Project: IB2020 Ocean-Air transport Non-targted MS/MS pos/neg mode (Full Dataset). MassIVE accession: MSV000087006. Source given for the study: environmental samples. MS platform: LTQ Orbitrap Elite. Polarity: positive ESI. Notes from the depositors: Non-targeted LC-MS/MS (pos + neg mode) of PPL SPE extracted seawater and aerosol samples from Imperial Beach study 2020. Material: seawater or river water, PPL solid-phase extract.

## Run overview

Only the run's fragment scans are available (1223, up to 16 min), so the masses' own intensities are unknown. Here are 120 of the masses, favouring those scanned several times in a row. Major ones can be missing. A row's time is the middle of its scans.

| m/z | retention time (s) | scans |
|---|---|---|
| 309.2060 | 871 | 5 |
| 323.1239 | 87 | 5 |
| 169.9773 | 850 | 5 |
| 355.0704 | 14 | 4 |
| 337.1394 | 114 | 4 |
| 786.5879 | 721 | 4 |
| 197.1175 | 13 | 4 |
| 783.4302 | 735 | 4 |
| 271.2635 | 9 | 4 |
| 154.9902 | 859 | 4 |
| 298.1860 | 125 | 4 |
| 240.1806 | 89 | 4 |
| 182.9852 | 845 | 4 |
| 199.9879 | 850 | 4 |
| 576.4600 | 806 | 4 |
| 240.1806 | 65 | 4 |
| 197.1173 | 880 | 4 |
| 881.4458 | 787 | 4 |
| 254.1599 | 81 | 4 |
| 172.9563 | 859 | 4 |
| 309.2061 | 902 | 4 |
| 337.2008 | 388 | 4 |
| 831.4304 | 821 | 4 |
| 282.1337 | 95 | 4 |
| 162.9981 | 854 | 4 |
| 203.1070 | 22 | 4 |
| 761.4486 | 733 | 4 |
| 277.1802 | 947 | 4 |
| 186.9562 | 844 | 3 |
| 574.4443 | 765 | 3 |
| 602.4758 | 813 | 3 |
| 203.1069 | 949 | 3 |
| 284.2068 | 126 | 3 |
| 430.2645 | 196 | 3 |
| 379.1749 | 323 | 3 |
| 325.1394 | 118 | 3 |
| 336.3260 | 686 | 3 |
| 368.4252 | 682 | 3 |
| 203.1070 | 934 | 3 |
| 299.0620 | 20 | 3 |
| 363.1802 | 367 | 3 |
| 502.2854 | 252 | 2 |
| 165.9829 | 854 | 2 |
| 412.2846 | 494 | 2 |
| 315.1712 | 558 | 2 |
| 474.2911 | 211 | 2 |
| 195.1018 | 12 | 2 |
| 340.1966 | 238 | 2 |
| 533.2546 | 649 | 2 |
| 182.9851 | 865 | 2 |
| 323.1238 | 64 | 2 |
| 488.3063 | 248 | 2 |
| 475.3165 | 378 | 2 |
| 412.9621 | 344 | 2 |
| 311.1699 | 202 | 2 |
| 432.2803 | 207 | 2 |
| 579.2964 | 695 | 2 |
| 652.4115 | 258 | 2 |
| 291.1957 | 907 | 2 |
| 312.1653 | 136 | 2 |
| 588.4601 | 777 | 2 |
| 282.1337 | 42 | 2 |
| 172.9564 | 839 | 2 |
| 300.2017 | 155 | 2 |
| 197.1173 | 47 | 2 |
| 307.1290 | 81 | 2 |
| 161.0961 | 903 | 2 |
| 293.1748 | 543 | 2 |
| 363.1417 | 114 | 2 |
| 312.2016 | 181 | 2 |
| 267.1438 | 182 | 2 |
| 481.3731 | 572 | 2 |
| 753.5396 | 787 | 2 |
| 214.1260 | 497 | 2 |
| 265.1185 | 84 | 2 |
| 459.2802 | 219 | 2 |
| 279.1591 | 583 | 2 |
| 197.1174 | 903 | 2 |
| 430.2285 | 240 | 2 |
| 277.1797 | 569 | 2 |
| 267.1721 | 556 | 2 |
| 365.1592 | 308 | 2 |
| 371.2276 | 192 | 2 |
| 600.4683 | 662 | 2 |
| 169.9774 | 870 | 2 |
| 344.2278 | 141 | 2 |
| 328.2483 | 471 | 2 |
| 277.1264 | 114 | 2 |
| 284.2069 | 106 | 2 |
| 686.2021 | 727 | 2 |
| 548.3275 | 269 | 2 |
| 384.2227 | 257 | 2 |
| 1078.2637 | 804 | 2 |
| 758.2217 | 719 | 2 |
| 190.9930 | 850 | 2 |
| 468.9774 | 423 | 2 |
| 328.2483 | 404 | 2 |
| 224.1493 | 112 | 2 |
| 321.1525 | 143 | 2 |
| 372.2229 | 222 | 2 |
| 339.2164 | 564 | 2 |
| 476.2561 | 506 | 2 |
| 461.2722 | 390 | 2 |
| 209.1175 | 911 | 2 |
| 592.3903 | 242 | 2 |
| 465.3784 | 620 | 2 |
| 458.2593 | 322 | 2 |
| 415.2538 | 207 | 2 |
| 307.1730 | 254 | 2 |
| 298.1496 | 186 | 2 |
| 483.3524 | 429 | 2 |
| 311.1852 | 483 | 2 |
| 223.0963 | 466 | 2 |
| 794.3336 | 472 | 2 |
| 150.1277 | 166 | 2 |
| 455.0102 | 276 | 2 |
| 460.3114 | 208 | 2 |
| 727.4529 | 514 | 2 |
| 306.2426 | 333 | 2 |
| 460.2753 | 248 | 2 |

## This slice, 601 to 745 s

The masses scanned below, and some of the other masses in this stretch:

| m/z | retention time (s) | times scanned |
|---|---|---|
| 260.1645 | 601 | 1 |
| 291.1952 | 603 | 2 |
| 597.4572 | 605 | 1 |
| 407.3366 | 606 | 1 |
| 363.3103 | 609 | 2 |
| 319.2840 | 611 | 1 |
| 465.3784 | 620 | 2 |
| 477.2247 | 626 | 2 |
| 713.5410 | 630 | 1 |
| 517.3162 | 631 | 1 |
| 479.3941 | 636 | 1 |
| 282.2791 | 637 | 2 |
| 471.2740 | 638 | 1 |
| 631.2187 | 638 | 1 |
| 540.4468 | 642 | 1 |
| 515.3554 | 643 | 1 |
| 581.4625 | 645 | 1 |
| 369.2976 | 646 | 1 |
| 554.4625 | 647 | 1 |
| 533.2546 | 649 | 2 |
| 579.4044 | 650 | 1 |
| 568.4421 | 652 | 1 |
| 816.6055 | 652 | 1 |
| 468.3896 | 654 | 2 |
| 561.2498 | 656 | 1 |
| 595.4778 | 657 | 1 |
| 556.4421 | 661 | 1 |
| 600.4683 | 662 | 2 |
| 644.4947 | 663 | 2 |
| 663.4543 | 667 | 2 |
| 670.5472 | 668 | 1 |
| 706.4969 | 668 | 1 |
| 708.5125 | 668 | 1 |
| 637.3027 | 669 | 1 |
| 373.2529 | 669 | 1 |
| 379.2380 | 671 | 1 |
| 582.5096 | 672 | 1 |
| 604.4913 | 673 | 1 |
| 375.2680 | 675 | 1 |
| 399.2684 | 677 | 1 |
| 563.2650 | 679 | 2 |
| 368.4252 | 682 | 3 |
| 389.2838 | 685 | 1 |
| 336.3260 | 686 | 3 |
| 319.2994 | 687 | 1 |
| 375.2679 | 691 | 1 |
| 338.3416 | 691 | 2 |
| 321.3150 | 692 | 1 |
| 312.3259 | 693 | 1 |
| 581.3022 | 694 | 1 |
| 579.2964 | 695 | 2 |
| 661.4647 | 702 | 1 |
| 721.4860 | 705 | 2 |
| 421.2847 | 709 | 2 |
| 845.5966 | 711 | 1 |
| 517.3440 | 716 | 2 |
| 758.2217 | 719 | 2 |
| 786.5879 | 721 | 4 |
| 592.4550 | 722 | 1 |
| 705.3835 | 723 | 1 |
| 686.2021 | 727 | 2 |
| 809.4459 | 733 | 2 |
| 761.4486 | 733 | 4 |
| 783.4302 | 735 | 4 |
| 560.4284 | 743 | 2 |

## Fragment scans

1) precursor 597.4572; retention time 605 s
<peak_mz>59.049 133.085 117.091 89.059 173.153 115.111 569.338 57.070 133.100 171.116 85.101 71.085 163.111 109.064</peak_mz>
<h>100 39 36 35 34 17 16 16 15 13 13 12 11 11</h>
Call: Ion formula probably C31H65O10+. A better scan would help confirm this. (p = 0.86).
Structure candidates for C31H64O10 [M+H]+, most likely first:
  CCCCOC(C)COC(C)COC(C)COC(C)COC(C)COC(C)COC(C)COC(C)COC(C)CO, p=0.13
  CCCCOCC(C)OCC(C)OCC(C)OCC(C)OCC(C)OCC(C)OCC(C)OCC(C)OCC(C)O, p=0.09
  COCCOCC(C)OCC(C)OCC(C)OCC(C)OCC(C)OCC(C)OCC(C)OCC(C)OCC(C)C, p=0.04
  none of these, p=0.74
Peak assignments:
  m/z 57.070 C4H9+
  m/z 59.049 C3H7O+
  m/z 71.085 C5H11+
  m/z 85.101 C6H13+
  m/z 89.059 C4H9O2+
  m/z 109.064 C7H9O+
  m/z 115.111 C7H15O+
  m/z 117.091 C6H13O2+
  m/z 133.085 C6H13O3+
  m/z 133.100 C10H13+
  m/z 163.111 C11H15O+
  m/z 171.116 C13H15+
  m/z 173.153 C10H21O2+

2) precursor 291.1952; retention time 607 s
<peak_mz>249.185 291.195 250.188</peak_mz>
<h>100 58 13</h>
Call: The ion is C18H27O3+. A better scan would help confirm this. (p = 0.98).
Peak assignments:
  m/z 249.185 C16H25O2+ (loss of C2H2O)
  m/z 291.195 precursor

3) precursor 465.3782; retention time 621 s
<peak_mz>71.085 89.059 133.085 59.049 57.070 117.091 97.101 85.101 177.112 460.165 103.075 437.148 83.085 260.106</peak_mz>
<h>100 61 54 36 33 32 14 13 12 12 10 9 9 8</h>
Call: Tentatively CCCCCCCCCCCCCOCCOCCOCCOCCOCCOCCO or a related isomer (C25H52O7, [M+H]+). (p = 0.50). Likely class: Organooxygen compounds.
Structure candidates for C25H52O7 [M+H]+, most likely first:
  CCCCCCCCCCCCCOCCOCCOCCOCCOCCOCCO, p=0.19
  CCCCCCCCCCCCOCC(C)OCCOCCOCCOCCOCCO (in silico), p=0.04
  none of these, p=0.77
Peak assignments:
  m/z 57.070 C4H9+
  m/z 59.049 C3H7O+
  m/z 71.085 C5H11+
  m/z 83.085 C6H11+
  m/z 85.101 C6H13+
  m/z 97.101 C7H13+
  m/z 103.075 C5H11O2+
  m/z 117.091 C6H13O2+

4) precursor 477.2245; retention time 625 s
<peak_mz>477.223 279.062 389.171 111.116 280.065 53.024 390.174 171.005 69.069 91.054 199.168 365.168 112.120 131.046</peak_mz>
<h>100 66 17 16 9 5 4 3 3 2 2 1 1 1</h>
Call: Tentatively CC(C)C(=O)OCC(C)(C)C(OC(=O)c1ccccc1C(=O)OCc1ccccc1)C(C)C or a related isomer (C27H34O6, [M+Na]+). (p = 0.56). Likely class: Benzene and substituted derivatives.
Peak assignments:
  m/z 69.069 C5H9+
  m/z 111.116 C8H15+
  m/z 279.062 C15H12NaO4+ (loss of C12H22O2)
  m/z 389.171 C23H26NaO4+ (loss of C4H8O2)
  m/z 477.223 precursor

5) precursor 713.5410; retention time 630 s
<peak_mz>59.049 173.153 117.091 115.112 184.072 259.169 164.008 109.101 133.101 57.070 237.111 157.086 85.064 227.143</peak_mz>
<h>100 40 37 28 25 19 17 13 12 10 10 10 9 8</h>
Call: Ion formula probably C37H77O12+. (p = 0.58).
Structure candidates for C37H76O12 [M+H]+, most likely first:
  CCCCOCC(C)OCC(C)OCC(C)OCC(C)OCC(C)OCC(C)OCC(C)OCC(C)OCC(C)OCC(C)OCC(C)O, p=0.10
  CCCCOC(C)COC(C)COC(C)COC(C)COC(C)COC(C)COC(C)COC(C)COC(C)COC(C)COC(C)CO, p=0.07
  none of these, p=0.83
Peak assignments:
  m/z 57.070 C4H9+
  m/z 59.049 C3H7O+
  m/z 85.064 C5H9O+
  m/z 109.101 C8H13+
  m/z 115.112 C7H15O+
  m/z 117.091 C6H13O2+
  m/z 133.101 C10H13+
  m/z 157.086 C8H13O3+
  m/z 173.153 C10H21O2+
  m/z 227.143 C16H19O+
  m/z 237.111 C13H17O4+
  m/z 259.169 C17H23O2+

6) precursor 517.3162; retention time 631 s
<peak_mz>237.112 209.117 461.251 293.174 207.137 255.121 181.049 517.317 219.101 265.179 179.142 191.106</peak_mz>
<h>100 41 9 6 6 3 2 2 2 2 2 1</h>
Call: Likely formula C30H44O7 ([M+H]+, ion C30H45O7+). (p = 0.72).
Peak assignments:
  m/z 207.137 C13H19O2+
  m/z 209.117 C12H17O3+
  m/z 237.112 C13H17O4+
  m/z 293.174 C17H25O4+
  m/z 461.251 C26H37O7+ (loss of C4H8)
  m/z 517.317 precursor

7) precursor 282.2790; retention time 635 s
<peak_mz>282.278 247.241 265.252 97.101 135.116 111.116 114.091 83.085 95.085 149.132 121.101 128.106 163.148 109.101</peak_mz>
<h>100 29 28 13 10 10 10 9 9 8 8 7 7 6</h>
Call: Tentatively the lipid FA 18:1 amide (C18H35NO, [M+H]+). (p = 0.52).
Peak assignments:
  m/z 83.085 C6H11+ (loss of C12H25NO)
  m/z 95.085 C7H11+ (loss of C11H25NO)
  m/z 97.101 C7H13+ (loss of C11H23NO)
  m/z 109.101 C8H13+ (loss of C10H23NO)
  m/z 111.116 C8H15+ (loss of C10H21NO)
  m/z 114.091 C6H12NO+ (loss of C12H24)
  m/z 121.101 C9H13+
  m/z 128.106 C7H14NO+ (loss of C11H22)
  m/z 135.116 C10H15+
  m/z 149.132 C11H17+
  m/z 247.241 C18H31+ (loss of H2O + NH3)
  m/z 265.252 C18H33O+ (loss of NH3)
  m/z 282.278 precursor

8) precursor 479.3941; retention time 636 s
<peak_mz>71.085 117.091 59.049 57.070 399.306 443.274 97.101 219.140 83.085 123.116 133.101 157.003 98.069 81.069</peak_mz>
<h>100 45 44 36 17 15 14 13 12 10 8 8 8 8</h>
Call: Likely formula C26H54O7 ([M+H]+, ion C26H55O7+). (p = 0.90). Likely class: Organooxygen compounds.
Structure candidates for C26H54O7 [M+H]+, most likely first:
  CCCCCCCCOCC(C)OCC(C)OCC(C)OCC(C)OCC(C)OCC(C)O (in silico), p=0.10
  CCCCC(CC)COCC(C)OCC(C)OCC(C)OCC(C)OCC(C)OCC(C)O (in silico), p=0.07
  CCCCCCCCOC(C)COC(C)COC(C)COC(C)COC(C)COC(C)CO, p=0.05
  none of these, p=0.78
Peak assignments:
  m/z 57.070 C4H9+
  m/z 59.049 C3H7O+
  m/z 71.085 C5H11+
  m/z 81.069 C6H9+
  m/z 83.085 C6H11+
  m/z 97.101 C7H13+
  m/z 117.091 C6H13O2+
  m/z 123.116 C9H15+
  m/z 133.101 C10H13+

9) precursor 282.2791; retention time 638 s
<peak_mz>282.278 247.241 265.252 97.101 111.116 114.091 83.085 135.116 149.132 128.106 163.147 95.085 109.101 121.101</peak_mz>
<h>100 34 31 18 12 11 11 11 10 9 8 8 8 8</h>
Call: Tentatively the lipid FA 18:1 amide (C18H35NO, [M+H]+). (p = 0.53).
Peak assignments:
  m/z 83.085 C6H11+ (loss of C12H25NO)
  m/z 95.085 C7H11+ (loss of C11H25NO)
  m/z 97.101 C7H13+ (loss of C11H23NO)
  m/z 109.101 C8H13+ (loss of C10H23NO)
  m/z 111.116 C8H15+ (loss of C10H21NO)
  m/z 114.091 C6H12NO+ (loss of C12H24)
  m/z 121.101 C9H13+
  m/z 128.106 C7H14NO+ (loss of C11H22)
  m/z 135.116 C10H15+
  m/z 149.132 C11H17+
  m/z 247.241 C18H31+ (loss of H2O + NH3)
  m/z 265.252 C18H33O+ (loss of NH3)
  m/z 282.278 precursor

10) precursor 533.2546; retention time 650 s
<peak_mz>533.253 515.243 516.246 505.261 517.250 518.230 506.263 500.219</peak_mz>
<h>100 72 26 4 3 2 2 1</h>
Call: Ion formula probably C33H33N4O3+. (p = 0.60).
Peak assignments:
  m/z 515.243 C33H31N4O2+ (loss of H2O)
  m/z 533.253 precursor

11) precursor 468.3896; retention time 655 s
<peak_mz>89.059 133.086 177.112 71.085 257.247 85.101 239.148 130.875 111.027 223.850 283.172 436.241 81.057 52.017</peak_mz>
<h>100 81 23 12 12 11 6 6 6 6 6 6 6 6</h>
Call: Tentatively Hexaethylene glycol monododecyl ether, CCCCCCCCCCCCOCCOCCOCCOCCOCCOCCO or a related isomer (C24H50O7, [M+NH4]+). (p = 0.52). Likely class: Organooxygen compounds.
Peak assignments:
  m/z 71.085 C5H11+
  m/z 85.101 C6H13+
  m/z 239.148 C10H23O6+
  m/z 257.247 C16H33O2+

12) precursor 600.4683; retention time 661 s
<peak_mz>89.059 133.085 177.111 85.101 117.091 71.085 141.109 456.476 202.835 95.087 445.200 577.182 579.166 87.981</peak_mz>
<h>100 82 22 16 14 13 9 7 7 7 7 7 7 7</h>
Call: Likely Polidocanol, CCCCCCCCCCCCOCCOCCOCCOCCOCCOCCOCCOCCOCCO or a close isomer (C30H62O10, [M+NH4]+). (p = 0.79). Likely class: Organooxygen compounds.
Peak assignments:
  m/z 71.085 C5H11+
  m/z 85.101 C6H13+
  m/z 89.059 C4H9O2+
  m/z 117.091 C6H13O2+
  m/z 133.085 C6H13O3+
  m/z 177.111 C8H17O4+

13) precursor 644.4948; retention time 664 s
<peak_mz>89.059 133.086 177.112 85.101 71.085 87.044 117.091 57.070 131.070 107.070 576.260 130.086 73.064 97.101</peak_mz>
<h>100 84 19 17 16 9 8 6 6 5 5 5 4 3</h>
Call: Tentatively CCCCCCCCCCCCOCCOCCOCCOCCOCCOCCOCCOCCOCCOCCO or a related isomer (C32H66O11, [M+NH4]+). (p = 0.52). Likely class: Organooxygen compounds.
Peak assignments:
  m/z 57.070 C4H9+
  m/z 71.085 C5H11+
  m/z 85.101 C6H13+
  m/z 87.044 C4H7O2+
  m/z 89.059 C4H9O2+
  m/z 107.070 C4H11O3+
  m/z 117.091 C6H13O2+
  m/z 131.070 C6H11O3+
  m/z 133.086 C6H13O3+
  m/z 177.112 C8H17O4+

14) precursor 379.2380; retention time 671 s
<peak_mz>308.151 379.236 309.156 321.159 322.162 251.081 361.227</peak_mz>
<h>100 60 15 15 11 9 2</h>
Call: Likely formula C24H30N2O2 ([M+H]+, ion C24H31N2O2+). (p = 1.00). Likely class: Anthracenes.
Structure candidates for C24H30N2O2 [M+H]+, most likely first:
  1,4-bis(pentylamino)anthracene-9,10-dione, CCCCCNc1ccc(NCCCCC)c2c1C(=O)c1ccccc1C2=O, p=0.48
  1,4-bis(3-methylbutylamino)anthracene-9,10-dione, CC(C)CCNc1ccc(NCCC(C)C)c2c1C(=O)c1ccccc1C2=O, p=0.05
  1,4-bis(2-methylbutylamino)anthracene-9,10-dione, CCC(C)CNc1ccc(NCC(C)CC)c2c1C(=O)c1ccccc1C2=O, p=0.04
  1,5-bis(pentylamino)anthracene-9,10-dione, CCCCCNc1cccc2c1C(=O)c1cccc(NCCCCC)c1C2=O, p=0.03
  none of these, p=0.40
Peak assignments:
  m/z 251.081 C15H11N2O2+ (loss of C9H20)
  m/z 308.151 C19H20N2O2+•
  m/z 321.159 C20H21N2O2+ (loss of C4H10)
  m/z 379.236 precursor

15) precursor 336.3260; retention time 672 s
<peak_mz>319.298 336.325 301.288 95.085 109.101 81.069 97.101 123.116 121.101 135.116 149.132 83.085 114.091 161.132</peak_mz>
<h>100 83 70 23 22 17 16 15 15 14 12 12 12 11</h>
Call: The ion is C22H42NO+. (p = 0.99).
Peak assignments:
  m/z 81.069 C6H9+
  m/z 83.085 C6H11+
  m/z 95.085 C7H11+
  m/z 97.101 C7H13+
  m/z 109.101 C8H13+
  m/z 114.091 C6H12NO+
  m/z 121.101 C9H13+
  m/z 123.116 C9H15+
  m/z 135.116 C10H15+
  m/z 149.132 C11H17+ (loss of C11H25NO)
  m/z 161.132 C12H17+
  m/z 301.288 C22H37+ (loss of H2O + NH3)
  m/z 319.298 C22H39O+ (loss of NH3)
  m/z 336.325 precursor

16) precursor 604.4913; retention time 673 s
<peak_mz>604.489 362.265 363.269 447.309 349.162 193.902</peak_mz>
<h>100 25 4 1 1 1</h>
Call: Likely formula C35H67NO5 ([M+Na]+, ion C35H67NNaO5+). (p = 0.92). Likely class: Carboxylic acids and derivatives. Another ion of the same compound would help confirm this.
Peak assignments:
  m/z 362.265 C20H37NNaO3+
  m/z 604.489 precursor

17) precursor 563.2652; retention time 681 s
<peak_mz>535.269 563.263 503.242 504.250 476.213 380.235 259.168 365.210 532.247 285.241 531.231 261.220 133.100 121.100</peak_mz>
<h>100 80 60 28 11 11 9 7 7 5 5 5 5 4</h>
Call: Mass differences fit CO to 535.269, C2H4O2 to 503.242.

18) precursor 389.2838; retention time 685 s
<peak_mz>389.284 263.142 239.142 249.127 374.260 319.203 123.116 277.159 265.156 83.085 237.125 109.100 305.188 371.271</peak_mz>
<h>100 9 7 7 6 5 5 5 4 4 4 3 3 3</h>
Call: Ion formula probably C28H37O+. (p = 0.82).
Peak assignments:
  m/z 83.085 C6H11+
  m/z 109.100 C8H13+
  m/z 123.116 C9H15+
  m/z 239.142 C17H19O+ (loss of C11H18)
  m/z 249.127 C18H17O+ (loss of C10H20)
  m/z 263.142 C19H19O+ (loss of C9H18)
  m/z 305.188 C22H25O+ (loss of C6H12)
  m/z 371.271 C28H35+ (loss of H2O)
  m/z 374.260 C27H34O+•
  m/z 389.284 precursor

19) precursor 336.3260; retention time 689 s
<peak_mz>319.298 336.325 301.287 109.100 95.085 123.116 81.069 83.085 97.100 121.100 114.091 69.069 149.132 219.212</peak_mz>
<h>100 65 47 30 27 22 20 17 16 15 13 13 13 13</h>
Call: Tentatively the lipid FA 22:2 amide (C22H41NO, [M+H]+). (p = 0.59).
Peak assignments:
  m/z 69.069 C5H9+
  m/z 81.069 C6H9+
  m/z 83.085 C6H11+
  m/z 95.085 C7H11+
  m/z 97.100 C7H13+
  m/z 109.100 C8H13+
  m/z 114.091 C6H12NO+
  m/z 121.100 C9H13+
  m/z 123.116 C9H15+
  m/z 149.132 C11H17+ (loss of C11H25NO)
  m/z 301.287 C22H37+ (loss of H2O + NH3)
  m/z 319.298 C22H39O+ (loss of NH3)
  m/z 336.325 precursor

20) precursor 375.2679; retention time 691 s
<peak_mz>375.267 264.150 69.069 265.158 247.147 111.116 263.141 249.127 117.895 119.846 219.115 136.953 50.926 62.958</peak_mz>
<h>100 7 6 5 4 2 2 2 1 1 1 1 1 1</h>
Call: Ion formula probably C27H35O+. (p = 0.58).
Structure candidates for C27H34O [M+H]+, most likely first:
  CC(C)CC=CC(C)C1CC=C2C3=C(C=CC21C)C1(C)CCC(=O)C=C1C=C3 (in silico), p=0.15
  none of these, p=0.85
Peak assignments:
  m/z 69.069 C5H9+
  m/z 111.116 C8H15+
  m/z 219.115 C17H15+ (loss of C10H20O)
  m/z 247.147 C19H19+ (loss of C8H16O)
  m/z 249.127 C18H17O+ (loss of C9H18)
  m/z 264.150 C19H20O+•
  m/z 265.158 C19H21O+ (loss of C8H14)
  m/z 375.267 precursor

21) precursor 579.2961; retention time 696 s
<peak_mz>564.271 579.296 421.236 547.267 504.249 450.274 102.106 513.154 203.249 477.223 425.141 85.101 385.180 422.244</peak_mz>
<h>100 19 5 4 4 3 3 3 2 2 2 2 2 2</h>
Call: Ion formula probably C35H39N4O4+. (p = 0.73).
Structure candidates for C35H38N4O4 [M+H]+, most likely first:
  CCC1=C(C)C2=NC1=CC1=C(C)C3=C(O)CC(=C4NC(=C(C)C5=NC(=C2)C(C(C)=O)=C5C)C(C)C4CCC(=O)OC)C3=N1, p=0.13
  CCC(O)=C1C2=NC(=C1C)C=C1NC(=C3CC(=O)C4=C(C)C(=CC5=NC(=C2)C(C)=C5CC)N=C34)C(CCC(=O)OC)C1C, p=0.09
  none of these, p=0.78
Peak assignments:
  m/z 564.271 C34H36N4O4+•
  m/z 579.296 precursor

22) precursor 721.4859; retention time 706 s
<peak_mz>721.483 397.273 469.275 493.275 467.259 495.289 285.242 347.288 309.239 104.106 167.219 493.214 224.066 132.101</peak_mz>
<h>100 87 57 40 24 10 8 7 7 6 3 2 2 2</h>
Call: Small ions: 104.106 C5H14NO+.

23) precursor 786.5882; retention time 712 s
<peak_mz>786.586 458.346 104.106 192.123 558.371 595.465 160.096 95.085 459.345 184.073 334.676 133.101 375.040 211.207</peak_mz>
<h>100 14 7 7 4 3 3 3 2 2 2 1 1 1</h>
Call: Ion formula probably C47H80NO8+.
Peak assignments:
  m/z 95.085 C7H11+
  m/z 104.106 C5H14NO+
  m/z 133.101 C10H13+
  m/z 160.096 C7H14NO3+
  m/z 192.123 C8H18NO4+
  m/z 458.346 C25H48NO6+
  m/z 459.345 C29H47O4+
  m/z 786.586 precursor

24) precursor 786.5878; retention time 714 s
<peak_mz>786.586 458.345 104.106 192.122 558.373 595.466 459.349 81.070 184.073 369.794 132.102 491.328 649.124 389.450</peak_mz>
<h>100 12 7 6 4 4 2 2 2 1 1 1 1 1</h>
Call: Ion formula probably C47H80NO8+.
Peak assignments:
  m/z 81.070 C6H9+
  m/z 104.106 C5H14NO+
  m/z 132.102 C6H14NO2+
  m/z 192.122 C8H18NO4+
  m/z 458.345 C25H48NO6+
  m/z 786.586 precursor

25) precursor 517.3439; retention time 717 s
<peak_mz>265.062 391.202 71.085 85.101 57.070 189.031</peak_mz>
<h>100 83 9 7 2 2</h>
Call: Ion formula probably C31H50O4P+. (p = 0.88). Likely class: Organic phosphoric acids and derivatives.
Peak assignments:
  m/z 71.085 C5H11+
  m/z 85.101 C6H13+
  m/z 265.062 C13H14O4P+
  m/z 391.202 C22H32O4P+ (loss of C9H18)

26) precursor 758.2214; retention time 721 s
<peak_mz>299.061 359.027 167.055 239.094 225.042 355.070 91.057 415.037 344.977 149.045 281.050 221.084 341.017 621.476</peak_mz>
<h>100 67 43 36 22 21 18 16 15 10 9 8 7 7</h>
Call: Likely siloxane background ion. (p = 0.95)

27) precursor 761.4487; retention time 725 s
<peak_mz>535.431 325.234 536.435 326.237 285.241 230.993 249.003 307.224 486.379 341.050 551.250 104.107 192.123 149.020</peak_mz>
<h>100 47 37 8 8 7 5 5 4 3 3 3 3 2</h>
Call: Tentatively the lipid SQDG 28:0 (C37H70O12S, [M+Na]+). (p = 0.69).
Peak assignments:
  m/z 230.993 C6H8NaO6S+
  m/z 249.003 C6H10NaO7S+
  m/z 285.241 C17H33O3+
  m/z 307.224 C17H32NaO3+
  m/z 325.234 C17H34NaO4+
  m/z 535.431 C31H60NaO5+

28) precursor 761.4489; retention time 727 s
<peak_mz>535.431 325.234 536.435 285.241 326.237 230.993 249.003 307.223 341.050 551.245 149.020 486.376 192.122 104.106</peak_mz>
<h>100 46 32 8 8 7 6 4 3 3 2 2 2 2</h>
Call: Tentatively the lipid SQDG 28:0 (C37H70O12S, [M+Na]+). (p = 0.69).
Peak assignments:
  m/z 230.993 C6H8NaO6S+
  m/z 249.003 C6H10NaO7S+
  m/z 285.241 C17H33O3+
  m/z 307.223 C17H32NaO3+
  m/z 325.234 C17H34NaO4+
  m/z 535.431 C31H60NaO5+

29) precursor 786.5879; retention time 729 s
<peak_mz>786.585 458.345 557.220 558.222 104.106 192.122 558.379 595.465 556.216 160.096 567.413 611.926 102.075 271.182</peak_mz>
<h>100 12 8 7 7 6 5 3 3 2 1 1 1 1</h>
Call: The ion is C47H80NO8+. A better scan would help confirm this.

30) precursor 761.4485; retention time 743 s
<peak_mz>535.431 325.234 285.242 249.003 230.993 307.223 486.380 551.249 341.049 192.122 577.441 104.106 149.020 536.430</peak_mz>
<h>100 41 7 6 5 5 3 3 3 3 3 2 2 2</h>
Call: Tentatively the lipid SQDG 28:0 (C37H70O12S, [M+Na]+). (p = 0.68).
Peak assignments:
  m/z 285.242 C17H33O3+
  m/z 307.223 C17H32NaO3+
  m/z 325.234 C17H34NaO4+
  m/z 535.431 C31H60NaO5+

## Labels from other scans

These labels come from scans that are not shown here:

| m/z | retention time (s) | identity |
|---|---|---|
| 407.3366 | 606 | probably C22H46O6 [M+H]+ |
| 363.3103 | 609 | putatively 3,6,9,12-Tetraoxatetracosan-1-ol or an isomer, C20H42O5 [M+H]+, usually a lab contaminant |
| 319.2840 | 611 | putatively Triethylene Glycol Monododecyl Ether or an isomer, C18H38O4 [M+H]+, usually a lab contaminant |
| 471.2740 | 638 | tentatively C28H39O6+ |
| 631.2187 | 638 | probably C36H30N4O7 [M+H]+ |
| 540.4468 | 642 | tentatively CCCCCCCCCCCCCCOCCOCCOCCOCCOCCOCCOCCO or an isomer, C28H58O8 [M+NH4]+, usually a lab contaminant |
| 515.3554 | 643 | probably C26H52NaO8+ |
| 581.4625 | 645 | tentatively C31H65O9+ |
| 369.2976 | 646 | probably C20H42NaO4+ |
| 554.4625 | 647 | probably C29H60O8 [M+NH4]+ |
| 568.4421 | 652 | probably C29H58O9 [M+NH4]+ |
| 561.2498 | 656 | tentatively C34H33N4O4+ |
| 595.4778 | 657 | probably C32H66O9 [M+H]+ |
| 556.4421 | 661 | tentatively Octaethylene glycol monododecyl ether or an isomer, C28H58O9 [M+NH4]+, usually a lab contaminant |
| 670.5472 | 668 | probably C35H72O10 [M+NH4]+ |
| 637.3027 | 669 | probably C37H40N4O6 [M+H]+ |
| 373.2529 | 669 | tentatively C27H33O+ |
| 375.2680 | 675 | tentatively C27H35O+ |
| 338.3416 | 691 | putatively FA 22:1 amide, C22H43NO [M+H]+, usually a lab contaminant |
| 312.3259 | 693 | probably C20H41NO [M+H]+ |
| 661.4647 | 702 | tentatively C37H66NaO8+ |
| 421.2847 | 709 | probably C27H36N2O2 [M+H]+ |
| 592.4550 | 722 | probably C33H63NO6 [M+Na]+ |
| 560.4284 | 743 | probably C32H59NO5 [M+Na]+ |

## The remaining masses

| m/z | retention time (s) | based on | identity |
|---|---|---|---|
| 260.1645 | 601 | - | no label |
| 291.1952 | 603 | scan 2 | probably C18H27O3+ |
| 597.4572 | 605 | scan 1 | tentatively C31H65O10+ |
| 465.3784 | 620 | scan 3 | tentatively CCCCCCCCCCCCCOCCOCCOCCOCCOCCOCCO or an isomer, C25H52O7 [M+H]+, usually a lab contaminant |
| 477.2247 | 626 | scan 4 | tentatively CC(C)C(=O)OCC(C)(C)C(OC(=O)c1ccccc1C(=O)OCc1ccccc1)C(C)C or an isomer, C27H34O6 [M+Na]+, usually a lab contaminant |
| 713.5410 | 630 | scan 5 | tentatively C37H77O12+ |
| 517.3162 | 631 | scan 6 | probably C30H44O7 [M+H]+ |
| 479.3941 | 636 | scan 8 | probably C26H54O7 [M+H]+ |
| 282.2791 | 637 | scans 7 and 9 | tentatively FA 18:1 amide, C18H35NO [M+H]+, usually a lab contaminant |
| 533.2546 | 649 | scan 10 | tentatively C33H33N4O3+ |
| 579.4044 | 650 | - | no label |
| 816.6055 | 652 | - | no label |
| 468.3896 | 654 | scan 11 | tentatively Hexaethylene glycol monododecyl ether or an isomer, C24H50O7 [M+NH4]+, usually a lab contaminant |
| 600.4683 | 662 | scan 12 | likely Polidocanol or an isomer, C30H62O10 [M+NH4]+, usually a lab contaminant |
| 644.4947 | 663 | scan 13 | tentatively CCCCCCCCCCCCOCCOCCOCCOCCOCCOCCOCCOCCOCCOCCO or an isomer, C32H66O11 [M+NH4]+, usually a lab contaminant |
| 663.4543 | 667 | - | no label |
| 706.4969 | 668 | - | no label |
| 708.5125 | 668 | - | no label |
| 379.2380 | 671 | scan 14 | probably C24H30N2O2 [M+H]+ |
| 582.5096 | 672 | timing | probably [M+H]+ of the molecule that gives 604.4913 (C35H67NO5) |
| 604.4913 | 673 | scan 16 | probably C35H67NO5 [M+Na]+ |
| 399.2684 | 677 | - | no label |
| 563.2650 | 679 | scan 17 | no label |
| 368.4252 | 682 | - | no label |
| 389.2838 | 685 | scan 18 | tentatively C28H37O+ |
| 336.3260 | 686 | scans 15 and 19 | tentatively FA 22:2 amide, C22H41NO [M+H]+, usually a lab contaminant |
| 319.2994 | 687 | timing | probably [M+H-NH3]+ of the molecule that gives 336.3260 (tentatively FA 22:2 amide), usually a lab contaminant |
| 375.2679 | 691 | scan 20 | tentatively C27H35O+ |
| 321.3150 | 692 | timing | probably [M+H-NH3]+ of the molecule that gives 338.3416 (putatively FA 22:1 amide), usually a lab contaminant |
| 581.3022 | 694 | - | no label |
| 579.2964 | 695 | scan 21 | tentatively C35H39N4O4+ |
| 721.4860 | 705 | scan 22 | no label |
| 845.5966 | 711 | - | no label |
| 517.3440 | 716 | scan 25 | tentatively C31H50O4P+ |
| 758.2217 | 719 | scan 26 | probably a siloxane background ion |
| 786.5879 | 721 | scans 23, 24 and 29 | tentatively C47H80NO8+ |
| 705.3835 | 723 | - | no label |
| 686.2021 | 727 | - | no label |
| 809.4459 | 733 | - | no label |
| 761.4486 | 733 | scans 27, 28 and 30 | tentatively SQDG 28:0, C37H70O12S [M+Na]+ |
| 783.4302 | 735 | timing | probably [M+2Na-H]+ of the molecule that gives 761.4486 (tentatively SQDG 28:0) |

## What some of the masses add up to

- At 673 s, 2 masses probably come from one molecule, C35H67NO5: 604.4913 [M+Na]+ and 582.5096 [M+H]+.
- At 686 s, 2 masses probably come from one molecule, tentatively FA 22:2 amide (C22H41NO), usually a lab contaminant: 336.3260 [M+H]+ and 319.2994 [M+H-NH3]+.
- At 691 s, 2 masses probably come from one molecule, putatively FA 22:1 amide (C22H43NO), usually a lab contaminant: 338.3416 [M+H]+ and 321.3150 [M+H-NH3]+.
- At 733 s, 2 masses probably come from one molecule, tentatively SQDG 28:0 (C37H70O12S): 761.4486 [M+Na]+ and 783.4302 [M+2Na-H]+.